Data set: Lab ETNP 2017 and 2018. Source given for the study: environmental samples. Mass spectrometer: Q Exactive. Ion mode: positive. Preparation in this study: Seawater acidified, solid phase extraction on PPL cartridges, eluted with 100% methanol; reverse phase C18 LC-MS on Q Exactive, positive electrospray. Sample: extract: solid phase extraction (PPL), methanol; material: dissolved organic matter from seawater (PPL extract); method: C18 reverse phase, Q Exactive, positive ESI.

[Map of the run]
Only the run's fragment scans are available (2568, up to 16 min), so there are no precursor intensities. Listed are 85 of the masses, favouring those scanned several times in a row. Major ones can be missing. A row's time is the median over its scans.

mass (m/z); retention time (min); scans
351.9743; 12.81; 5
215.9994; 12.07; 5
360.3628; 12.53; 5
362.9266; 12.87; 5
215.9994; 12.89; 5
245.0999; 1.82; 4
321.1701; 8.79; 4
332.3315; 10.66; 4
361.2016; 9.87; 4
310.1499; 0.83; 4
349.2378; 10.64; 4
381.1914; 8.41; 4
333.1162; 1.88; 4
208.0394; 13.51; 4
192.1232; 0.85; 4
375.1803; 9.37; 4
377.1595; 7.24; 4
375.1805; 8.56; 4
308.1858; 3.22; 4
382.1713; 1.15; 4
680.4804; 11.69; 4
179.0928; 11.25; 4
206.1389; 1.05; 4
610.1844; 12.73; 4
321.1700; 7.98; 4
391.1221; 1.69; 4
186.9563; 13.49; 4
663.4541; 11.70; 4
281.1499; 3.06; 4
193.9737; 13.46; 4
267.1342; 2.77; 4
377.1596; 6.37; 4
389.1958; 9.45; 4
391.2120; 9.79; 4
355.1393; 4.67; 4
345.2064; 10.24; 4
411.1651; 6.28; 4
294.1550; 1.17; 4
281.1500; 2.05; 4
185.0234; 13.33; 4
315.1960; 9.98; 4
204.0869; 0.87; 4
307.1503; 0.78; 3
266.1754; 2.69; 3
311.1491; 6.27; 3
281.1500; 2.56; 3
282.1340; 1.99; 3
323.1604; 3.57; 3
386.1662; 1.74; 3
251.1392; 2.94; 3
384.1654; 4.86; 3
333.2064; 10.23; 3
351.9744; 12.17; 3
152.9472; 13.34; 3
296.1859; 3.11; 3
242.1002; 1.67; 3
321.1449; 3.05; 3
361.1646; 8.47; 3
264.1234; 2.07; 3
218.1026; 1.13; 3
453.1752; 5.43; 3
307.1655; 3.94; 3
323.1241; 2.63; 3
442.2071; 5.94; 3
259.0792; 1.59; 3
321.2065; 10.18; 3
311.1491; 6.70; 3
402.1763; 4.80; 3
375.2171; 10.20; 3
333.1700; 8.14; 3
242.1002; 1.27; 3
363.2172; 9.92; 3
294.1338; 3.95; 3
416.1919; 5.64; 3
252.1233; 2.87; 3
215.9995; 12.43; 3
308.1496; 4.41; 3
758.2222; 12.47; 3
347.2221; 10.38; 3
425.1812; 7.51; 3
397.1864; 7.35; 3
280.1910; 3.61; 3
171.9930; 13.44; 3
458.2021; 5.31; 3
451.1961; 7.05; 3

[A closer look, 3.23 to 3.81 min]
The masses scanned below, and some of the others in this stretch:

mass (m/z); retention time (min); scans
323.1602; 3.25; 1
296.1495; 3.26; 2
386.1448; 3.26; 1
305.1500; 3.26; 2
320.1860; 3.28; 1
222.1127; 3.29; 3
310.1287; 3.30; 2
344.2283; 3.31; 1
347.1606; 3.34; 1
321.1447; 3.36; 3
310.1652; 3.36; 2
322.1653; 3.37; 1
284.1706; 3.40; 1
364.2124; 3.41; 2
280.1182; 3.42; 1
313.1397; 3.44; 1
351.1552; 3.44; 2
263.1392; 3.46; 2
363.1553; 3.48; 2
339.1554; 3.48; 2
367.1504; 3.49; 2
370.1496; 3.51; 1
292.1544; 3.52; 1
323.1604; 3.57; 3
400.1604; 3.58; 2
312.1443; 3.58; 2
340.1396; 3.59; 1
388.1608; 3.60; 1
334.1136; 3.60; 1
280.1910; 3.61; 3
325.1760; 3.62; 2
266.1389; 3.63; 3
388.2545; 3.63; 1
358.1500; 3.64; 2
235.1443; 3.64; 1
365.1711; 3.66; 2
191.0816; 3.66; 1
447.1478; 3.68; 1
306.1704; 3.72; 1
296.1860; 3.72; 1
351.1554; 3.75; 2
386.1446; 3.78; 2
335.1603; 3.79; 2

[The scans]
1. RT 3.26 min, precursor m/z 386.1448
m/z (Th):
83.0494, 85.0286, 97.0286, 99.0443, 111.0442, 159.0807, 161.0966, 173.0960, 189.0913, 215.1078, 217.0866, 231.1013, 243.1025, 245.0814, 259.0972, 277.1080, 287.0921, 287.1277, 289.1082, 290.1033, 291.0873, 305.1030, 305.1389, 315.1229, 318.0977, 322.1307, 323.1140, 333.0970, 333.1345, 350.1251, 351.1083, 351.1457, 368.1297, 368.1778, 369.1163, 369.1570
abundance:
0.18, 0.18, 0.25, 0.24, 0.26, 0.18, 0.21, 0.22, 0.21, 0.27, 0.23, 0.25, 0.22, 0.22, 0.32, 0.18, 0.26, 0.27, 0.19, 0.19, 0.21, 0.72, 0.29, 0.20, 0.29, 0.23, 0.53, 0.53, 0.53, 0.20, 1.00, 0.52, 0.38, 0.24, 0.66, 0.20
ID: Ion formula C17H24NO9+; adduct and structure open.
Fragment ions: 83.0494: C5H7O+; 85.0286: C4H5O2+; 97.0286: C5H5O2+; 99.0443: C5H7O2+; 111.0442: C6H7O2+; 159.0807: C11H11O+; 161.0966: C11H13O+; 173.0960: C12H13O+; 189.0913: C12H13O2+ loss of C5H11NO7; 215.1078: C14H15O2+ loss of C3H9NO7; 217.0866: C13H13O3+ loss of C4H11NO6; 231.1013: C14H15O3+ loss of C3H9NO6; 243.1025: C15H15O3+; 245.0814: C14H13O4+; 259.0972: C15H15O4+; 277.1080: C15H17O5+ loss of C2H7NO4; 287.0921: C16H15O5+; 289.1082: C16H17O5+; 290.1033: C15H16NO5+; 291.0873: C15H15O6+; 305.1030: C16H17O6+; 318.0977: C16H16NO6+; 323.1140: C16H19O7+ loss of CH5NO2; 333.0970: C17H17O7+ loss of 2 H2O + NH3; 350.1251: C17H20NO7+ loss of 2 H2O; 351.1083: C17H19O8+ loss of H2O + NH3

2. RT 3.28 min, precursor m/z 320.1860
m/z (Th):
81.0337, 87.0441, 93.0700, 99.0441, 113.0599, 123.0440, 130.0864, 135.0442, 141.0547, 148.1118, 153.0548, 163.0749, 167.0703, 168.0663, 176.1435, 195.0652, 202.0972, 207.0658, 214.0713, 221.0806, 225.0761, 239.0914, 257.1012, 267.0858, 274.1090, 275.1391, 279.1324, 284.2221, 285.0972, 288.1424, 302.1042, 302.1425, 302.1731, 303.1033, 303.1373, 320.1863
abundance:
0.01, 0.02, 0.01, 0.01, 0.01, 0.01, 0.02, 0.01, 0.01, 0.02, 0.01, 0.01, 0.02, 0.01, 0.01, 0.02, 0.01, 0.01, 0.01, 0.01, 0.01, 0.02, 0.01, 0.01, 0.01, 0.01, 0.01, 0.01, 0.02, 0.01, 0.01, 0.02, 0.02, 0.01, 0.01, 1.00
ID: Ion formula C18H26NO4+; adduct and structure open.
Fragment ions: 81.0337: C5H5O+; 87.0441: C4H7O2+; 93.0700: C7H9+; 99.0441: C5H7O2+; 113.0599: C6H9O2+; 123.0440: C7H7O2+ loss of C11H19NO2; 130.0864: C6H12NO2+ loss of C12H14O2; 135.0442: C8H7O2+ loss of C10H19NO2; 141.0547: C7H9O3+ loss of C11H17NO; 148.1118: C10H14N+ loss of C8H12O4; 153.0548: C8H9O3+ loss of C10H17NO; 163.0749: C10H11O2+ loss of C8H15NO2; 167.0703: C9H11O3+ loss of C9H15NO; 168.0663: C8H10NO3+ loss of C10H16O; 176.1435: C12H18N+ loss of C6H8O4; 195.0652: C10H11O4+ loss of C8H15N; 207.0658: C11H11O4+ loss of C7H15N; 221.0806: C12H13O4+ loss of C6H13N; 320.1863: precursor

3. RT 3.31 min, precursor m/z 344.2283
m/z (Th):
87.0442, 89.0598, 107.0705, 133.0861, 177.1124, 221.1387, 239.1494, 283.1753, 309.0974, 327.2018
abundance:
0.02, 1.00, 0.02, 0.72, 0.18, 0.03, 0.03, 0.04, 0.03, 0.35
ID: heptaethylene glycol, OCCOCCOCCOCCOCCOCCOCCO; C14H30O8, [M+NH4]+. No standard was run.
Fragment ions: 89.0598: C4H9O2+ (piece *CCOCCO); 133.0861: C6H13O3+ (piece *CCOCCOCCO); 177.1124: C8H17O4+ (piece *CCOCCOCCOCCO); 327.2018: C14H31O8+ loss of NH3
Structure candidates for C14H30O8 [M+NH4]+, most likely first: heptaethylene glycol, OCCOCCOCCOCCOCCOCCOCCO: 96%; not listed: 4%

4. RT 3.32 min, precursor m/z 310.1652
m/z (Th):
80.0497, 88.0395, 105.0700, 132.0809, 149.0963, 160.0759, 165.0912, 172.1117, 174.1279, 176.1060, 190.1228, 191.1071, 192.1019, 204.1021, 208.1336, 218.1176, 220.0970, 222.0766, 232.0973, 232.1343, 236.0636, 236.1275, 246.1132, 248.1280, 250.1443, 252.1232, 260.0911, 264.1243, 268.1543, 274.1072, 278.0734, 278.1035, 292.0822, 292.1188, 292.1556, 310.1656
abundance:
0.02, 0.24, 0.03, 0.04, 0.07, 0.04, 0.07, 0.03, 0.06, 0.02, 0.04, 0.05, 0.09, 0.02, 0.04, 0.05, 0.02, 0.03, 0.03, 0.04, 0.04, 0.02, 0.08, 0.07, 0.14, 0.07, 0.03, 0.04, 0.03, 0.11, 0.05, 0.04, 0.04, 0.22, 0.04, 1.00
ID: Ion formula C16H24NO5+; adduct and structure open.
Fragment ions: 80.0497: C5H6N+; 88.0395: C3H6NO2+; 105.0700: C8H9+; 132.0809: C9H10N+ loss of C7H14O5; 149.0963: C10H13O+ loss of C6H11NO4; 160.0759: C10H10NO+ loss of C6H14O4; 165.0912: C10H13O2+ loss of C6H11NO3; 172.1117: C12H14N+ loss of C4H10O5; 174.1279: C12H16N+ loss of C4H8O5; 190.1228: C12H16NO+ loss of C4H8O4; 191.1071: C12H15O2+ loss of C4H9NO3; 192.1019: C11H14NO2+ loss of C5H10O3; 204.1021: C12H14NO2+ loss of C4H10O3; 208.1336: C12H18NO2+ loss of C4H6O3; 218.1176: C13H16NO2+ loss of C3H8O3; 220.0970: C12H14NO3+ loss of C4H10O2; 222.0766: C11H12NO4+ loss of C5H12O; 232.0973: C13H14NO3+; 232.1343: C14H18NO2+ loss of C2H6O3; 236.1275: C13H18NO3+ loss of C3H6O2; 246.1132: C14H16NO3+; 248.1280: C14H18NO3+ loss of C2H6O2; 250.1443: C14H20NO3+ loss of C2H4O2; 252.1232: C13H18NO4+ loss of C3H6O; 264.1243: C14H18NO4+ loss of C2H6O; 268.1543: C14H22NO4+ loss of C2H2O; 292.1556: C16H22NO4+ loss of H2O; 310.1656: precursor

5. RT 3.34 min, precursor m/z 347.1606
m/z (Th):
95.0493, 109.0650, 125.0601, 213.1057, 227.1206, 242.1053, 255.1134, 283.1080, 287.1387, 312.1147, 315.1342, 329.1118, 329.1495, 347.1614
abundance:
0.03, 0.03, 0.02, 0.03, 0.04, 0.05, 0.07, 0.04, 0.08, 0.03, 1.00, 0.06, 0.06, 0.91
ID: Ion C18H23N2O5+, likely [M+H]+ of C18H22N2O5; structure open.
Fragment ions: 255.1134: C15H15N2O2+ loss of C3H8O3; 287.1387: C16H19N2O3+ loss of C2H4O2; 315.1342: C17H19N2O4+ loss of CH4O; 329.1495: C18H21N2O4+ loss of H2O; 347.1614: precursor

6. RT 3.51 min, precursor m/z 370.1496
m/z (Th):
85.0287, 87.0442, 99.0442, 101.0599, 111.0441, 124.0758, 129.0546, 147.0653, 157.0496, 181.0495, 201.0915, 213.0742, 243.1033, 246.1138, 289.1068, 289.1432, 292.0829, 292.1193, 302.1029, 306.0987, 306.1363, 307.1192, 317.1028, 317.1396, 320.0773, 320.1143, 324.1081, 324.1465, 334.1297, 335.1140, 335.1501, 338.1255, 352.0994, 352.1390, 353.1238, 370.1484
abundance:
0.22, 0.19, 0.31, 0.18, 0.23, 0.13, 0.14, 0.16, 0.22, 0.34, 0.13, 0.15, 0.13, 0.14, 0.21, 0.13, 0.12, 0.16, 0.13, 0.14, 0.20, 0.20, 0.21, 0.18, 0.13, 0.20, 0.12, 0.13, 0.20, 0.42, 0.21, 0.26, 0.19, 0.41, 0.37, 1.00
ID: Ion formula C17H24NO8+; adduct and structure open.
Fragment ions: 85.0287: C4H5O2+; 87.0442: C4H7O2+; 99.0442: C5H7O2+; 101.0599: C5H9O2+; 111.0441: C6H7O2+; 129.0546: C6H9O3+; 147.0653: C6H11O4+; 157.0496: C7H9O4+; 181.0495: C9H9O4+ loss of C8H15NO4; 201.0915: C13H13O2+ loss of C4H11NO6; 246.1138: C14H16NO3+ loss of C3H8O5; 289.1068: C16H17O5+; 292.0829: C14H14NO6+; 292.1193: C15H18NO5+ loss of C2H6O3; 302.1029: C16H16NO5+; 306.0987: C15H16NO6+; 307.1192: C16H19O6+ loss of CH5NO2; 317.1028: C17H17O6+ loss of 2 H2O + NH3; 320.1143: C16H18NO6+; 324.1081: C15H18NO7+ loss of C2H6O; 334.1297: C17H20NO6+ loss of 2 H2O; 335.1140: C17H19O7+ loss of H2O + NH3; 352.1390: C17H22NO7+ loss of H2O; 353.1238: C17H21O8+ loss of NH3; 370.1484: precursor

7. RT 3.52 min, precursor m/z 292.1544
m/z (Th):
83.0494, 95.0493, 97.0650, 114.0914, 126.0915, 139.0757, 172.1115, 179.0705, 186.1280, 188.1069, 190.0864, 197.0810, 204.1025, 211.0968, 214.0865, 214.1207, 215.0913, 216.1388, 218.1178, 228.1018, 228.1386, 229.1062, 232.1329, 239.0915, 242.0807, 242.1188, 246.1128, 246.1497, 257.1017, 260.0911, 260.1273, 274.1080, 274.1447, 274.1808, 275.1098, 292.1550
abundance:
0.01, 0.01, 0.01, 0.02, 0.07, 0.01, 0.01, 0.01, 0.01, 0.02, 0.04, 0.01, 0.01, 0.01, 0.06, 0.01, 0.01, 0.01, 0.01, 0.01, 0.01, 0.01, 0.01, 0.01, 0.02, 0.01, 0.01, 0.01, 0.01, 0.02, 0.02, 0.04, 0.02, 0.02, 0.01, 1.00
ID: Ion formula C16H22NO4+; adduct and structure open.
Fragment ions: 83.0494: C5H7O+; 95.0493: C6H7O+ loss of C10H15NO3; 97.0650: C6H9O+ loss of C10H13NO3; 114.0914: C6H12NO+ loss of C10H10O3; 126.0915: C7H12NO+ loss of C9H10O3; 139.0757: C8H11O2+ loss of C8H11NO2; 172.1115: C12H14N+ loss of C4H8O4; 179.0705: C10H11O3+ loss of C6H11NO; 186.1280: C13H16N+ loss of C3H6O4; 188.1069: C12H14NO+ loss of C4H8O3; 190.0864: C11H12NO2+ loss of C5H10O2; 197.0810: C10H13O4+ loss of C6H9N; 204.1025: C12H14NO2+ loss of C4H8O2; 211.0968: C11H15O4+ loss of C5H7N; 214.0865: C13H12NO2+; 216.1388: C14H18NO+ loss of C2H4O3; 218.1178: C13H16NO2+ loss of C3H6O2; 228.1018: C14H14NO2+; 228.1386: C15H18NO+ loss of CH2O2 + H2O; 232.1329: C14H18NO2+ loss of C2H4O2; 242.1188: C15H16NO2+; 246.1128: C14H16NO3+ loss of C2H6O; 246.1497: C15H20NO2+ loss of CH2O2; 274.1447: C16H20NO3+ loss of H2O; 292.1550: precursor

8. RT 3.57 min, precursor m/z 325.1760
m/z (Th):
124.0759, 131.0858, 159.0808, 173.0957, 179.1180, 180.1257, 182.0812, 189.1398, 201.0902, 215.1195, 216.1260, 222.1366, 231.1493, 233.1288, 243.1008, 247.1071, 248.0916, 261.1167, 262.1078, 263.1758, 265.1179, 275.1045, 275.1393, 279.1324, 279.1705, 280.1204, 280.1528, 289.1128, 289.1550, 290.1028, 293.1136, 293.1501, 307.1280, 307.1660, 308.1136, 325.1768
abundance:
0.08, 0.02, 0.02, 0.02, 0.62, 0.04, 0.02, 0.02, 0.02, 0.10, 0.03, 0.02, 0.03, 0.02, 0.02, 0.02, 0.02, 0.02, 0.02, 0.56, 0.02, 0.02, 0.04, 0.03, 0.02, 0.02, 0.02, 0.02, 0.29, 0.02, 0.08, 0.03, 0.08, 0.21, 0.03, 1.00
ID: Ion formula C16H25N2O5+; adduct and structure open.
Fragment ions: 124.0759: C7H10NO+; 179.1180: C10H15N2O+ loss of C6H10O4; 189.1398: C12H17N2+ loss of C4H8O5; 231.1493: C14H19N2O+ loss of C2H6O4; 263.1758: C15H23N2O2+ loss of CH2O3; 275.1393: C15H19N2O3+; 289.1550: C16H21N2O3+ loss of 2 H2O; 293.1501: C15H21N2O4+ loss of CH4O; 307.1660: C16H23N2O4+ loss of H2O; 325.1768: precursor

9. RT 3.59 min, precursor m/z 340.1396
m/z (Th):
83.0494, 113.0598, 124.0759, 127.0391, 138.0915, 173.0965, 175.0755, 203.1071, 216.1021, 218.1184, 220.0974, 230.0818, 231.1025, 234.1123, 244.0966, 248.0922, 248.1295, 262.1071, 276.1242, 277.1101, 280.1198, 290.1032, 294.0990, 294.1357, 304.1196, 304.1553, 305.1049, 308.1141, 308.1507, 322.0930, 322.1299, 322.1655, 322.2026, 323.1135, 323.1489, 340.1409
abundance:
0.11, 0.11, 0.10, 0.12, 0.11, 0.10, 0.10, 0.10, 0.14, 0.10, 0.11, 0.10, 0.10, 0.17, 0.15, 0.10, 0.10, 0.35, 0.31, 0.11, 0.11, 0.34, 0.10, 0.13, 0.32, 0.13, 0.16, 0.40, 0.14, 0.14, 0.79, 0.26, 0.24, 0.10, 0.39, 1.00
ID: Ion formula C16H22NO7+; adduct and structure open.
Fragment ions: 83.0494: C5H7O+; 113.0598: C6H9O2+; 124.0759: C7H10NO+; 127.0391: C6H7O3+; 138.0915: C8H12NO+; 173.0965: C12H13O+ loss of C4H9NO6; 175.0755: C11H11O2+ loss of C5H11NO5; 203.1071: C13H15O2+ loss of C3H7NO5; 216.1021: C13H14NO2+ loss of C3H8O5; 218.1184: C13H16NO2+ loss of C3H6O5; 220.0974: C12H14NO3+ loss of C4H8O4; 230.0818: C13H12NO3+; 231.1025: C14H15O3+ loss of C2H7NO4; 234.1123: C13H16NO3+ loss of C3H6O4; 244.0966: C14H14NO3+; 248.0922: C13H14NO4+ loss of C3H8O3; 248.1295: C14H18NO3+ loss of C2H4O4; 262.1071: C14H16NO4+ loss of C2H6O3; 276.1242: C15H18NO4+ loss of CH2O2 + H2O; 290.1032: C15H16NO5+; 304.1196: C16H18NO5+ loss of 2 H2O; 308.1141: C15H18NO6+ loss of CH4O; 322.1299: C16H20NO6+ loss of H2O; 323.1135: C16H19O7+ loss of NH3; 340.1409: precursor

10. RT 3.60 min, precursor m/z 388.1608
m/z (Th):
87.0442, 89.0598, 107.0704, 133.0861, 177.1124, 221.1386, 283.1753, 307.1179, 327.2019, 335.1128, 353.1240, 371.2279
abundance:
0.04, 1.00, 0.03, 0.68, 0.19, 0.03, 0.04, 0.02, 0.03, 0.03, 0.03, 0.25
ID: Ion C17H26NO9+, likely [M+NH4]+ of C17H22O9; structure open.
Fragment ions: 89.0598: C4H9O2+; 133.0861: C6H13O3+; 177.1124: C8H17O4+

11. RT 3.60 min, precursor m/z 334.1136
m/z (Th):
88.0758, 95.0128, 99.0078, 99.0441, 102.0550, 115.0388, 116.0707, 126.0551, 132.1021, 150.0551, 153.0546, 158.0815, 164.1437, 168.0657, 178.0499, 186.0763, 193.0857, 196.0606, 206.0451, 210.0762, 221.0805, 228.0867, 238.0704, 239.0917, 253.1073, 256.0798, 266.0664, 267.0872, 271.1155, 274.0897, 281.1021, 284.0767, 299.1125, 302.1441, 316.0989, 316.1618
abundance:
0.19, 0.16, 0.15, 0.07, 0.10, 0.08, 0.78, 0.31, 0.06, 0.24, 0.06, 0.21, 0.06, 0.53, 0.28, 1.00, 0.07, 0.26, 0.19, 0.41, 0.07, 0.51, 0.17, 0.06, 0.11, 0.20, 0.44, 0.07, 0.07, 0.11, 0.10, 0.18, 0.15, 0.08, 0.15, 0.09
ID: Best ion formula, uncertain: C13H20NO9+.
Fragment ions: 88.0758: C4H10NO+; 95.0128: C5H3O2+; 99.0078: C4H3O3+; 99.0441: C5H7O2+; 102.0550: C4H8NO2+; 115.0388: C5H7O3+; 116.0707: C5H10NO2+; 126.0551: C6H8NO2+; 132.1021: C6H14NO2+; 150.0551: C8H8NO2+ loss of C5H12O7; 153.0546: C8H9O3+ loss of C5H11NO6; 158.0815: C7H12NO3+ loss of C6H8O6; 168.0657: C8H10NO3+ loss of C5H10O6; 178.0499: C9H8NO3+; 186.0763: C8H12NO4+ loss of C5H8O5; 193.0857: C11H13O3+ loss of C2H7NO6; 196.0606: C9H10NO4+ loss of C4H10O5; 206.0451: C10H8NO4+; 210.0762: C10H12NO4+ loss of C3H8O5; 221.0805: C12H13O4+; 228.0867: C10H14NO5+ loss of C3H6O4; 239.0917: C12H15O5+ loss of CH5NO4; 266.0664: C12H12NO6+; 284.0767: C12H14NO7+

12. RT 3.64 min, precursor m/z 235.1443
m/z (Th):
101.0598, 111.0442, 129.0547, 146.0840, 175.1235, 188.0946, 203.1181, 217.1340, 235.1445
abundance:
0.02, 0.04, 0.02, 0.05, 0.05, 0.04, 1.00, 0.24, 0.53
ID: Ion C13H19N2O2+, likely [M+H]+ of C13H18N2O2; structure open.
Fragment ions: 175.1235: C11H15N2+ loss of C2H4O2; 203.1181: C12H15N2O+ loss of CH4O; 217.1340: C13H17N2O+ loss of H2O; 235.1445: precursor

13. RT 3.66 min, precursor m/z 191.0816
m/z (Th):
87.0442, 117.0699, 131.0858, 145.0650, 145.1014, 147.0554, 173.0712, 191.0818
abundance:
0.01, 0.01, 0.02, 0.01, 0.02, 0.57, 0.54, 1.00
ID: Ion C10H11N2O2+, likely [M+H]+ of C10H10N2O2; structure open.
Fragment ions: 147.0554: C8H7N2O+ loss of C2H4O; 173.0712: C10H9N2O+ loss of H2O; 191.0818: precursor
Structure candidates for C10H10N2O2 [M+H]+, most likely first: 3-(2-Hydroxyethyl)quinazolin-4(3H)-one, O=c1c2ccccc2ncn1CCO: 10%; 2-[(1S)-1-hydroxyethyl]-1H-quinazolin-4-one, CC(O)c1nc(O)c2ccccc2n1: 5%; not listed: 85%

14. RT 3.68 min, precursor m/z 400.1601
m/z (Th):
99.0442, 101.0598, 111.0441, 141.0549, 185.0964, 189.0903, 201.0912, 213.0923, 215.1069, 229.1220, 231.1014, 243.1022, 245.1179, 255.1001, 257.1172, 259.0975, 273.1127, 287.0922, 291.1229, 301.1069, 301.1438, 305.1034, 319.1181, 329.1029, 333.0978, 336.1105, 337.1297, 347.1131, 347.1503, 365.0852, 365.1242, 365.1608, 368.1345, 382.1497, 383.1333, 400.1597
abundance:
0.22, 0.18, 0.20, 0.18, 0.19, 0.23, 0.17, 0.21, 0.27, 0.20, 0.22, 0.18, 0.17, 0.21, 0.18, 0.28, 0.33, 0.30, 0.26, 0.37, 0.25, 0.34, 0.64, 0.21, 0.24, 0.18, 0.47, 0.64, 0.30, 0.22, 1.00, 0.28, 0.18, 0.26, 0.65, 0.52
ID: Ion formula C18H26NO9+; adduct and structure open.
Fragment ions: 99.0442: C5H7O2+; 101.0598: C5H9O2+; 111.0441: C6H7O2+; 141.0549: C7H9O3+; 185.0964: C13H13O+; 201.0912: C13H13O2+ loss of C5H13NO7; 213.0923: C14H13O2+; 215.1069: C14H15O2+ loss of C4H11NO7; 229.1220: C15H17O2+ loss of C3H9NO7; 231.1014: C14H15O3+ loss of C4H11NO6; 243.1022: C15H15O3+; 245.1179: C15H17O3+ loss of C3H9NO6; 257.1172: C16H17O3+; 259.0975: C15H15O4+; 273.1127: C16H17O4+; 287.0922: C16H15O5+; 291.1229: C16H19O5+ loss of C2H7NO4; 301.1069: C17H17O5+; 305.1034: C16H17O6+; 319.1181: C17H19O6+; 329.1029: C18H17O6+; 333.0978: C17H17O7+; 337.1297: C17H21O7+ loss of CH5NO2; 347.1131: C18H19O7+ loss of 2 H2O + NH3; 365.1242: C18H21O8+ loss of H2O + NH3; 368.1345: C17H22NO8+ loss of CH4O; 382.1497: C18H24NO8+ loss of H2O; 383.1333: C18H23O9+ loss of NH3; 400.1597: precursor

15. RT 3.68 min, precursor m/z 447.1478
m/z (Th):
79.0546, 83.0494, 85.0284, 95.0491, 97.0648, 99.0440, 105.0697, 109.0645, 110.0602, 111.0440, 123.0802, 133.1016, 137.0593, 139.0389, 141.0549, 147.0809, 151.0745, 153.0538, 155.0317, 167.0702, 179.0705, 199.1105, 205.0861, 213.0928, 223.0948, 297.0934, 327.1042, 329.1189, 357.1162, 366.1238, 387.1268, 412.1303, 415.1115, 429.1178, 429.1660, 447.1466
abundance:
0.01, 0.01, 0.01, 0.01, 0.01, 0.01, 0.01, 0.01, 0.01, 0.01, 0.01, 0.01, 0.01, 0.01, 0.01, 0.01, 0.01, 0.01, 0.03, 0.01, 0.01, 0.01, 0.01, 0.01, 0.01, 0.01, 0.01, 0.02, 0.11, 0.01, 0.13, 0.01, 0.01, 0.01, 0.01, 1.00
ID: Neutral losses: C2H4O2 to 387.1268. Fragments with one fitting formula: 141.0549 C7H9O3+, 139.0389 C7H7O3+, 111.0440 C6H7O2+, 110.0602 C6H8NO+, 99.0440 C5H7O2+, 97.0648 C6H9O+, 95.0491 C6H7O+, 85.0284 C4H5O2+, 83.0494 C5H7O+, 79.0546 C6H7+.

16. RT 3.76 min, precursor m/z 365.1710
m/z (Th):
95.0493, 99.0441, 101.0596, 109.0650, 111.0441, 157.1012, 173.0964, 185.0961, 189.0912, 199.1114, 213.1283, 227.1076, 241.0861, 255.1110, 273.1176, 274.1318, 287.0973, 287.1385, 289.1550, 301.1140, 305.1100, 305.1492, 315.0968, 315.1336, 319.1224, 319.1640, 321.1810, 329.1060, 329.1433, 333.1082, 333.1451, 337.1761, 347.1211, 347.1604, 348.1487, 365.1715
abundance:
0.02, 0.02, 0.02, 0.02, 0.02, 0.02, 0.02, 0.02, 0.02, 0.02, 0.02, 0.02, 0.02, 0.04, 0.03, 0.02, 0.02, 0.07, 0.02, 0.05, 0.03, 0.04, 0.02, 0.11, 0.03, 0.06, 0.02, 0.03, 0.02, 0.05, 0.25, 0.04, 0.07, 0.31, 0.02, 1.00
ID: Ion formula C18H25N2O6+; adduct and structure open.
Fragment ions: 95.0493: C6H7O+; 99.0441: C5H7O2+; 101.0596: C5H9O2+; 109.0650: C7H9O+; 111.0441: C6H7O2+; 157.1012: C12H13+; 173.0964: C12H13O+ loss of C6H12N2O5; 185.0961: C13H13O+ loss of C5H12N2O5; 189.0912: C12H13O2+ loss of C6H12N2O4; 199.1114: C14H15O+ loss of C4H10N2O5; 213.1283: C15H17O+ loss of C3H8N2O5; 227.1076: C15H15O2+ loss of C3H10N2O4; 241.0861: C15H13O3+; 255.1110: C12H17NO5+•; 287.1385: C16H19N2O3+ loss of C2H6O3; 289.1550: C16H21N2O3+ loss of C2H4O3; 305.1492: C16H21N2O4+ loss of C2H4O2; 315.1336: C17H19N2O4+; 321.1810: C17H25N2O4+ loss of CO2; 333.1451: C17H21N2O5+ loss of CH4O; 337.1761: C17H25N2O5+ loss of CO; 347.1604: C18H23N2O5+ loss of H2O; 365.1715: precursor

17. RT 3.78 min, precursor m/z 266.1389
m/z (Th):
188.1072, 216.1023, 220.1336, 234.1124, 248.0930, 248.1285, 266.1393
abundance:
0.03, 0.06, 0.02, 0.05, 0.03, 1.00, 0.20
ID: Ion formula C14H20NO4+; adduct and structure open.
Fragment ions: 216.1023: C13H14NO2+; 234.1124: C13H16NO3+ loss of CH4O; 248.1285: C14H18NO3+ loss of H2O; 266.1393: precursor

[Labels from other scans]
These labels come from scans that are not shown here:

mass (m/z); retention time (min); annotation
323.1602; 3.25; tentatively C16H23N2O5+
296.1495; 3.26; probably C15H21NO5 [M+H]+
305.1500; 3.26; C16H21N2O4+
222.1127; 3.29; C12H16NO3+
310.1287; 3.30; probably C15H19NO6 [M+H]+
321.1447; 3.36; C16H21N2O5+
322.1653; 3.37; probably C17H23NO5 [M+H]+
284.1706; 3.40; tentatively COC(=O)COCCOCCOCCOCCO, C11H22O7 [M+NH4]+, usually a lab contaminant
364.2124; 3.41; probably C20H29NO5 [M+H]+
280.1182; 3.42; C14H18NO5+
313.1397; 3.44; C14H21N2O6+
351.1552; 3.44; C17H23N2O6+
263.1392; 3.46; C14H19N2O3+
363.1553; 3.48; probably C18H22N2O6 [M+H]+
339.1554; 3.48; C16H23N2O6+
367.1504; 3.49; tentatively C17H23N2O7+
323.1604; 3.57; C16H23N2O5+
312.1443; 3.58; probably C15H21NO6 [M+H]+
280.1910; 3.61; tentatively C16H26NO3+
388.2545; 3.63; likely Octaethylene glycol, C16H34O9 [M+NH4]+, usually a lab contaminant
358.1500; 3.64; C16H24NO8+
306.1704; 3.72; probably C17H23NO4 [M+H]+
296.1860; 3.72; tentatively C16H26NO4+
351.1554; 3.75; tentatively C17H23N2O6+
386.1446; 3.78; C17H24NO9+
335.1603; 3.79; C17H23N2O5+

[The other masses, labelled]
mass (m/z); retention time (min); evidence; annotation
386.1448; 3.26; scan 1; C17H24NO9+
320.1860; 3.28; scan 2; C18H26NO4+
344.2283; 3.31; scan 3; heptaethylene glycol, C14H30O8 [M+NH4]+, usually a lab contaminant
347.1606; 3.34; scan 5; probably C18H22N2O5 [M+H]+
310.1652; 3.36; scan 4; C16H24NO5+
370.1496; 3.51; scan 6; C17H24NO8+
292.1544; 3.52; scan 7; C16H22NO4+
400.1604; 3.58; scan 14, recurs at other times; C18H26NO9+ (perhaps background, or a peak's tail)
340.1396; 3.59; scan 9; C16H22NO7+
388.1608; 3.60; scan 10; probably C17H22O9 [M+NH4]+
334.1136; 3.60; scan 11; tentatively C13H20NO9+
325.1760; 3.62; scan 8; C16H25N2O5+
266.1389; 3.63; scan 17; C14H20NO4+
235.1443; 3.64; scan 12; probably C13H18N2O2 [M+H]+
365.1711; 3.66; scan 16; C18H25N2O6+
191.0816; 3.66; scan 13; probably C10H10N2O2 [M+H]+
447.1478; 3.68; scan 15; no label